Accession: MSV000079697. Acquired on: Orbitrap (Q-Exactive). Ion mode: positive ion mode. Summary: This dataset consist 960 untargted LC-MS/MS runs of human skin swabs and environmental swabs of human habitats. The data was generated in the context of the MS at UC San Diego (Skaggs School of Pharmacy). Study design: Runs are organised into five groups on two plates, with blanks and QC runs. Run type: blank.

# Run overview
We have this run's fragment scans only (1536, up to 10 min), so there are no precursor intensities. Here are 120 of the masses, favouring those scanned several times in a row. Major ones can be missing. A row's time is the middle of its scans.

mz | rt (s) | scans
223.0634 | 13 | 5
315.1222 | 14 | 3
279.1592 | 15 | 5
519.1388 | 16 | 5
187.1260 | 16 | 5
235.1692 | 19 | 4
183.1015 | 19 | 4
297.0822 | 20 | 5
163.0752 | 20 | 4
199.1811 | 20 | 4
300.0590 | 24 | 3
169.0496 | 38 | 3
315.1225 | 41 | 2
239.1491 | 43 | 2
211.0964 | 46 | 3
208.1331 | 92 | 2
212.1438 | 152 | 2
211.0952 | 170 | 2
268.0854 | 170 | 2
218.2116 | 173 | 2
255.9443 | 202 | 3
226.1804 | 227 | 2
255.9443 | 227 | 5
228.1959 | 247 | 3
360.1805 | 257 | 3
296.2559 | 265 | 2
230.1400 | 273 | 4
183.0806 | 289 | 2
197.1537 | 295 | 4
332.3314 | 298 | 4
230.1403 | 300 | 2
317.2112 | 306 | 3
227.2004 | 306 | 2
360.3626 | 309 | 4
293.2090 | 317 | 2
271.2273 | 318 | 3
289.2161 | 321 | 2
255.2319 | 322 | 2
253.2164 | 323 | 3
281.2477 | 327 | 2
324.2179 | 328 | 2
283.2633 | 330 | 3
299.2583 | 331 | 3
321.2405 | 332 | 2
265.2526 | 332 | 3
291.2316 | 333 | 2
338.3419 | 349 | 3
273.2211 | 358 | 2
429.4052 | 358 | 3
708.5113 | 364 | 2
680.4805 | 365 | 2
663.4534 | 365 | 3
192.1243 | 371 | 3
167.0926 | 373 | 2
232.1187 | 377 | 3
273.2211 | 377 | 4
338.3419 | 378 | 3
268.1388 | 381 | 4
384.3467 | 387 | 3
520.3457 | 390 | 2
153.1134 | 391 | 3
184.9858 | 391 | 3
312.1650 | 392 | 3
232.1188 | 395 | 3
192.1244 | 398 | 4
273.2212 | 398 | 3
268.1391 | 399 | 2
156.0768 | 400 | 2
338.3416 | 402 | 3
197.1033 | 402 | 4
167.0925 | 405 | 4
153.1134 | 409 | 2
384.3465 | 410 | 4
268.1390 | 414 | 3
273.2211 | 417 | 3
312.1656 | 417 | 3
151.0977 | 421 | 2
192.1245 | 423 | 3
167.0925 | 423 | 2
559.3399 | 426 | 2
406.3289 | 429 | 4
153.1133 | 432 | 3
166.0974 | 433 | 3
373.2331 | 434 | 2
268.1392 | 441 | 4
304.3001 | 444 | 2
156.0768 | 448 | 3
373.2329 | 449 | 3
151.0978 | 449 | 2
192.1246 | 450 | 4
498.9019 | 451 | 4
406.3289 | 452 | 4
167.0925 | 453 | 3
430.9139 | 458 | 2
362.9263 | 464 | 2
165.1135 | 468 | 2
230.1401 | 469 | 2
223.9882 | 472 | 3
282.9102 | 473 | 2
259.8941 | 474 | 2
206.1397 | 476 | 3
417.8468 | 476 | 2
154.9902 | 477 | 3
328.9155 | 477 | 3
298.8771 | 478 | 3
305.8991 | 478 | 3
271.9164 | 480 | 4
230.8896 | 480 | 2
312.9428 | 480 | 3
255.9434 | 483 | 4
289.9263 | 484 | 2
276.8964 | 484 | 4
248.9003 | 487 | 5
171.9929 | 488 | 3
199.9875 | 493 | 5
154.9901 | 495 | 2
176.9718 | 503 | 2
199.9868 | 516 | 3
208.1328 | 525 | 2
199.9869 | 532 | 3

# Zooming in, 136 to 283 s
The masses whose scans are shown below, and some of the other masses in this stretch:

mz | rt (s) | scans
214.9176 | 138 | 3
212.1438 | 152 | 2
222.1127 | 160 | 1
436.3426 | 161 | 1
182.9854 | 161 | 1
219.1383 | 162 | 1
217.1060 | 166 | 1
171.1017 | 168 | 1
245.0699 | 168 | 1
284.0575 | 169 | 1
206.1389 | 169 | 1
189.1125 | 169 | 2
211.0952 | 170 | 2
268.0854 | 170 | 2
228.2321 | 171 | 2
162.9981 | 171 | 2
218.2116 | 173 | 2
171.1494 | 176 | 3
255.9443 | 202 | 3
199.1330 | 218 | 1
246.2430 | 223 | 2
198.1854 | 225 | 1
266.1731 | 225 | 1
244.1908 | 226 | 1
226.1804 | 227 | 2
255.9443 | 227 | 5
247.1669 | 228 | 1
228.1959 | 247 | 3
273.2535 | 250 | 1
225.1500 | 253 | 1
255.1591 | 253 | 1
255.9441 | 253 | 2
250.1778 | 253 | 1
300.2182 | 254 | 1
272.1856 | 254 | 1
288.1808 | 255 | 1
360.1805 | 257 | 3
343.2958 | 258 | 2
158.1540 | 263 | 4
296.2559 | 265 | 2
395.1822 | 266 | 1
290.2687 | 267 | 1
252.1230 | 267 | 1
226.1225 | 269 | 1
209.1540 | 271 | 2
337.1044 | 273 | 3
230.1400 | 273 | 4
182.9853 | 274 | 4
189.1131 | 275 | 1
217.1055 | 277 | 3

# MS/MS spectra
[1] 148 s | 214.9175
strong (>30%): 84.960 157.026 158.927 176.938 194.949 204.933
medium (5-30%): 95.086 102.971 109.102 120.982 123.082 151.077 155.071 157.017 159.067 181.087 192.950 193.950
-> Likely inorganic or metal-containing ion.

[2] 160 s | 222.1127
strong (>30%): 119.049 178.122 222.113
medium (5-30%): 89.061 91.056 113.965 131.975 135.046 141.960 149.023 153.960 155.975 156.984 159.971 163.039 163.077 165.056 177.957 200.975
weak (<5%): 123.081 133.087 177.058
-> Ion formula probably C12H16NO3+.

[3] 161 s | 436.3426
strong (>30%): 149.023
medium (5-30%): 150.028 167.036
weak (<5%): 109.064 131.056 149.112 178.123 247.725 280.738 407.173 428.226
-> Ion formula probably C26H46NO4+. This scan alone may not settle the call.
Fragment ions: m/z 149.023 C8H5O3+

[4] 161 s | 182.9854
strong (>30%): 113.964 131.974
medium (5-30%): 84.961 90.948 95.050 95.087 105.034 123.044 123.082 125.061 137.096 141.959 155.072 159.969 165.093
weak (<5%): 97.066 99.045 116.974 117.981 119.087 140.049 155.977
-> Reads as iron adduct ion (FeC5H7N2O2+). This scan alone may not settle the call.

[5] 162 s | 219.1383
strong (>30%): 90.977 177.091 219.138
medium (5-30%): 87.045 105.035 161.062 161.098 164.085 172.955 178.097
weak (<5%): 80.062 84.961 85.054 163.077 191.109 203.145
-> The ion is C14H19O2+. This scan alone may not settle the call.

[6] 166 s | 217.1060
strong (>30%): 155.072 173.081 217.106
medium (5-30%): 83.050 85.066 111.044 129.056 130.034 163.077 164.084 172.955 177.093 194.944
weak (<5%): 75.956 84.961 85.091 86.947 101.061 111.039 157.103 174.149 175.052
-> Ion formula probably C9H14N4NaO+. This scan alone may not settle the call.

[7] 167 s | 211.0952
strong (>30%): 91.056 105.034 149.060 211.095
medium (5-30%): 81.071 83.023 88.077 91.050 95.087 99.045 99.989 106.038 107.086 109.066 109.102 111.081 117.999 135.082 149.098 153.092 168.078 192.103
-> Ion formula probably C9H16NaO4+. This scan alone may not settle the call.

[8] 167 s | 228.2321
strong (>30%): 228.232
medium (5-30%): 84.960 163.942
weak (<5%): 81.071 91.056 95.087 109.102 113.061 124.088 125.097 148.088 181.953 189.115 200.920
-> Ion formula probably C14H30NO+. This scan alone may not settle the call.

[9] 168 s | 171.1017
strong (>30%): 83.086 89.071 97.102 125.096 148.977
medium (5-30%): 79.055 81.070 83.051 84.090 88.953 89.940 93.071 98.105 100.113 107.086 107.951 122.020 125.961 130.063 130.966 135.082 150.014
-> Ion C9H15O3+, likely [M+H]+ of C9H14O3; structure open.
Fragment ions: m/z 79.055 C6H7+; m/z 81.070 C6H9+; m/z 83.086 C6H11+; m/z 97.102 C7H13+; m/z 107.086 C8H11+; m/z 125.096 C8H13O+

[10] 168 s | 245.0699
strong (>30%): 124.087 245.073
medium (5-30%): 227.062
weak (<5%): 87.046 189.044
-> By mass alone: 124.087 C6H10N3+. Formula candidates: C8H13N4O3S+ 0.46.

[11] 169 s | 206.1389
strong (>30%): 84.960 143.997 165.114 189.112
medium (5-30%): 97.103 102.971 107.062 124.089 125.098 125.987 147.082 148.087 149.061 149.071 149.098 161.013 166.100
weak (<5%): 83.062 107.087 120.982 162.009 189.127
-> The ion is C9H20NO4+. This scan alone may not settle the call. Some main peaks are unassigned, so the spectrum may be mixed.

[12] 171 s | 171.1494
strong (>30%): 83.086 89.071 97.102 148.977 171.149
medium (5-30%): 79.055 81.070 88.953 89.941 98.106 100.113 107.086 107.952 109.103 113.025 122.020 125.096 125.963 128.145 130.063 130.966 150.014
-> Ion C9H19N2O+, likely [M+H]+ of C9H18N2O; structure open.
Possible structures for C9H18N2O [M+H]+ (probability): 1-Cyclohexyl-3-ethylurea, CCNC(=O)NC1CCCCC1: 12%; not listed: 88%
Fragment ions: m/z 79.055 C6H7+; m/z 81.070 C6H9+; m/z 83.086 C6H11+; m/z 89.071 C3H9N2O+; m/z 97.102 C7H13+; m/z 100.113 C6H14N+; m/z 107.086 C8H11+; m/z 125.096 C8H13O+; m/z 171.149 C9H19N2O+ (precursor)

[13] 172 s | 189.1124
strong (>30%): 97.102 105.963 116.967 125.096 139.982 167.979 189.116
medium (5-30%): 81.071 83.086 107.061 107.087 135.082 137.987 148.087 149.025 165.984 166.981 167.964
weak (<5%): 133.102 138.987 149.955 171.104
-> Ion formula probably C9H17O4+. Some main peaks are unassigned, so the spectrum may be mixed.

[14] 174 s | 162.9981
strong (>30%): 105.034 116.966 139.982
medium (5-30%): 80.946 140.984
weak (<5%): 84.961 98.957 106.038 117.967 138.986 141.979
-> Likely inorganic or metal-containing ion.

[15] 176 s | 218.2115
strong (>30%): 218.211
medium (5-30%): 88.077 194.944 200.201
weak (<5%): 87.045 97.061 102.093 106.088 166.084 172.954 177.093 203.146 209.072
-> The ion is C12H28NO2+.

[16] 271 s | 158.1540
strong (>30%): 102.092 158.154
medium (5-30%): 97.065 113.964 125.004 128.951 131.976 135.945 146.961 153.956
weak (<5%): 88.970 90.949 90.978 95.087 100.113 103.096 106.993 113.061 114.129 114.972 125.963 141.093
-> Ion formula probably C9H20NO+.

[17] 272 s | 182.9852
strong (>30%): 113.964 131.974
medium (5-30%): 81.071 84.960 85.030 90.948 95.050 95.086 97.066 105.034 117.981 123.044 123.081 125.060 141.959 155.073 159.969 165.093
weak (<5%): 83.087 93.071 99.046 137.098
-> Reads as iron adduct ion (FeC5H7N2O2+).

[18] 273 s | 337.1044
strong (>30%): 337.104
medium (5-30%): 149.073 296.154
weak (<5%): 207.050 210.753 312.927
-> The ion is C18H18NaO5+. This ion alone may not settle the call.

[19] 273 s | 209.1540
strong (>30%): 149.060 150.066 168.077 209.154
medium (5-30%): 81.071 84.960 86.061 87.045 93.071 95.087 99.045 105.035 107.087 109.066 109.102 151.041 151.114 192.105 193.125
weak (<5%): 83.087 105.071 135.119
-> The ion is C13H21O2+. This scan alone may not settle the call. Some main peaks are unassigned, so the spectrum may be mixed.

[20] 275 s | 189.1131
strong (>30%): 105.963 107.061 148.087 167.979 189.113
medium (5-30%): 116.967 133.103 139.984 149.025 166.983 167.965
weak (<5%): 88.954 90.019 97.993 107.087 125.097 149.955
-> Ion formula probably C9H17O4+. This scan alone may not settle the call. Some main peaks are unassigned, so the spectrum may be mixed.

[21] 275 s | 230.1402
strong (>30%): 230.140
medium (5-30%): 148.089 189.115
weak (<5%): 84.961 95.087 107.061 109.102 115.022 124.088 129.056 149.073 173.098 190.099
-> The ion is C12H16N5+. This scan alone may not settle the call.

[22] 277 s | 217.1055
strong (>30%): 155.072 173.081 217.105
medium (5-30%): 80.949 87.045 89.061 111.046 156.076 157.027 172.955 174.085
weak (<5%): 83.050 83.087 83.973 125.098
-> By mass alone: 89.061 C4H9O2+.

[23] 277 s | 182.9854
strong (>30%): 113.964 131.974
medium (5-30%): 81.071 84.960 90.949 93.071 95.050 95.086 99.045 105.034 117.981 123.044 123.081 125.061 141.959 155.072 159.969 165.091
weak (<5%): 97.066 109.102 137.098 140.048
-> Reads as iron adduct ion (FeC5H7N2O2+).

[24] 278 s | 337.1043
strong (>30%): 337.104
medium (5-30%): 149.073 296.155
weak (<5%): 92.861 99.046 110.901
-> The ion is C18H18NaO5+. This ion alone may not settle the call.

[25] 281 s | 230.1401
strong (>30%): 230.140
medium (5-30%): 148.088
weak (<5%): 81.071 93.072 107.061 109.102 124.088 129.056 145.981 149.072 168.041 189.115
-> Ion C12H16N5+, likely [M+H]+ of C12H15N5; structure open. This scan alone may not settle the call.
Possible structures for C12H15N5 [M+H]+ (probability): Cc1cc(C)nc(Nc2nc(C)cc(C)n2)n1: 13%; Cc1cc(Nc2nc(C)cc(C)n2)nc(C)n1 (in silico): 7%; Cc1cc(Nc2cc(C)nc(C)n2)nc(C)n1: 4%; not listed: 76%
Fragment ions: m/z 81.071 C6H9+; m/z 107.061 C6H7N2+; m/z 109.102 C8H13+; m/z 124.088 C6H10N3+; m/z 148.088 C8H10N3+; m/z 189.115 C10H13N4+; m/z 230.140 C12H16N5+ (precursor)

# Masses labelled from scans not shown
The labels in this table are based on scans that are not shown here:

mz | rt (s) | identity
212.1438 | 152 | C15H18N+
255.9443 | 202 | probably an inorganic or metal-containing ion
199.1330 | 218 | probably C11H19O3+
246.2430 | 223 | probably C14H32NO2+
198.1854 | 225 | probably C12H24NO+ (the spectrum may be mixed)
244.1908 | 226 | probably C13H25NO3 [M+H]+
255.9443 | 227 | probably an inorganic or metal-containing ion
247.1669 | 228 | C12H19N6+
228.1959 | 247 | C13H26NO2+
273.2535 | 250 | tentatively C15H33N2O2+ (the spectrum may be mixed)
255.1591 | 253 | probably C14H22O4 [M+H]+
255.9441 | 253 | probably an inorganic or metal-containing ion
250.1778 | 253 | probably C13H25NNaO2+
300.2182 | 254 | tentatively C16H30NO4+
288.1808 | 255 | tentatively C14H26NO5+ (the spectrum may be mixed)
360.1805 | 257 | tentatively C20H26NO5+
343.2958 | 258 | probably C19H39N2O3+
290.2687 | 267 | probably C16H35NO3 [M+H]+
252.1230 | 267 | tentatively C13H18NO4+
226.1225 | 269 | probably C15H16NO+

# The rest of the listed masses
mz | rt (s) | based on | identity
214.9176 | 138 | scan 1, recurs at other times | probably an inorganic or metal-containing ion (perhaps background, or a peak's tail)
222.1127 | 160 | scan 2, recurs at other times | tentatively C12H16NO3+ (perhaps background, or a peak's tail)
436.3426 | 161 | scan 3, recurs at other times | tentatively C26H46NO4+ (perhaps background, or a peak's tail)
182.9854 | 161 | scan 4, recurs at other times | probably an iron adduct ion (perhaps background, or a peak's tail)
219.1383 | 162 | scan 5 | probably C14H19O2+
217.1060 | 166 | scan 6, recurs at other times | tentatively C9H14N4NaO+ (perhaps background, or a peak's tail)
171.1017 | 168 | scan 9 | probably C9H14O3 [M+H]+
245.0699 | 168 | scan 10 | not assigned
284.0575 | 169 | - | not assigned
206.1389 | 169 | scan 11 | probably C9H20NO4+ (the spectrum may be mixed)
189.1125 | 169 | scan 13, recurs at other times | tentatively C9H17O4+ (the spectrum may be mixed) (perhaps background, or a peak's tail)
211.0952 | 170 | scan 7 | tentatively C9H16NaO4+
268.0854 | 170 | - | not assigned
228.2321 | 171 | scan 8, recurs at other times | tentatively C14H30NO+ (perhaps background, or a peak's tail)
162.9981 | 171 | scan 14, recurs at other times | probably an inorganic or metal-containing ion (perhaps background, or a peak's tail)
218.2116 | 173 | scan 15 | probably C12H28NO2+
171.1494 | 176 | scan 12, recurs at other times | probably C9H18N2O [M+H]+ (perhaps background, or a peak's tail)
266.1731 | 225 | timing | probably [M+Na]+ of the molecule that gives 244.1908 (C13H25NO3)
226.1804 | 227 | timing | probably [M+H-H2O]+ of the molecule that gives 244.1908 (C13H25NO3)
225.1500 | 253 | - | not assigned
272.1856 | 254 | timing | probably [M+NH4]+ of the molecule that gives 255.1591 (C14H22O4)
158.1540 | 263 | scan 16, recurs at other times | tentatively C9H20NO+ (perhaps background, or a peak's tail)
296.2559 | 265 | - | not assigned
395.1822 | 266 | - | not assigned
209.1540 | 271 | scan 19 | probably C13H21O2+ (the spectrum may be mixed)
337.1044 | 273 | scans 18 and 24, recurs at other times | probably C18H18NaO5+ (perhaps background, or a peak's tail)
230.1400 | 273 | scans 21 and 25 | probably C12H15N5 [M+H]+
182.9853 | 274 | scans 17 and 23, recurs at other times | probably an iron adduct ion (perhaps background, or a peak's tail)
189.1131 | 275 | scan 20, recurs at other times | tentatively C9H17O4+ (the spectrum may be mixed) (perhaps background, or a peak's tail)
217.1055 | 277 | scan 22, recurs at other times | not assigned (perhaps background, or a peak's tail)

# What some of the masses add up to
- At 226 s, 3 masses probably come from one molecule, C13H25NO3: 244.1908 [M+H]+, 266.1731 [M+Na]+ and 226.1804 [M+H-H2O]+.
- At 253 s, 2 masses probably come from one molecule, C14H22O4: 255.1591 [M+H]+ and 272.1856 [M+NH4]+.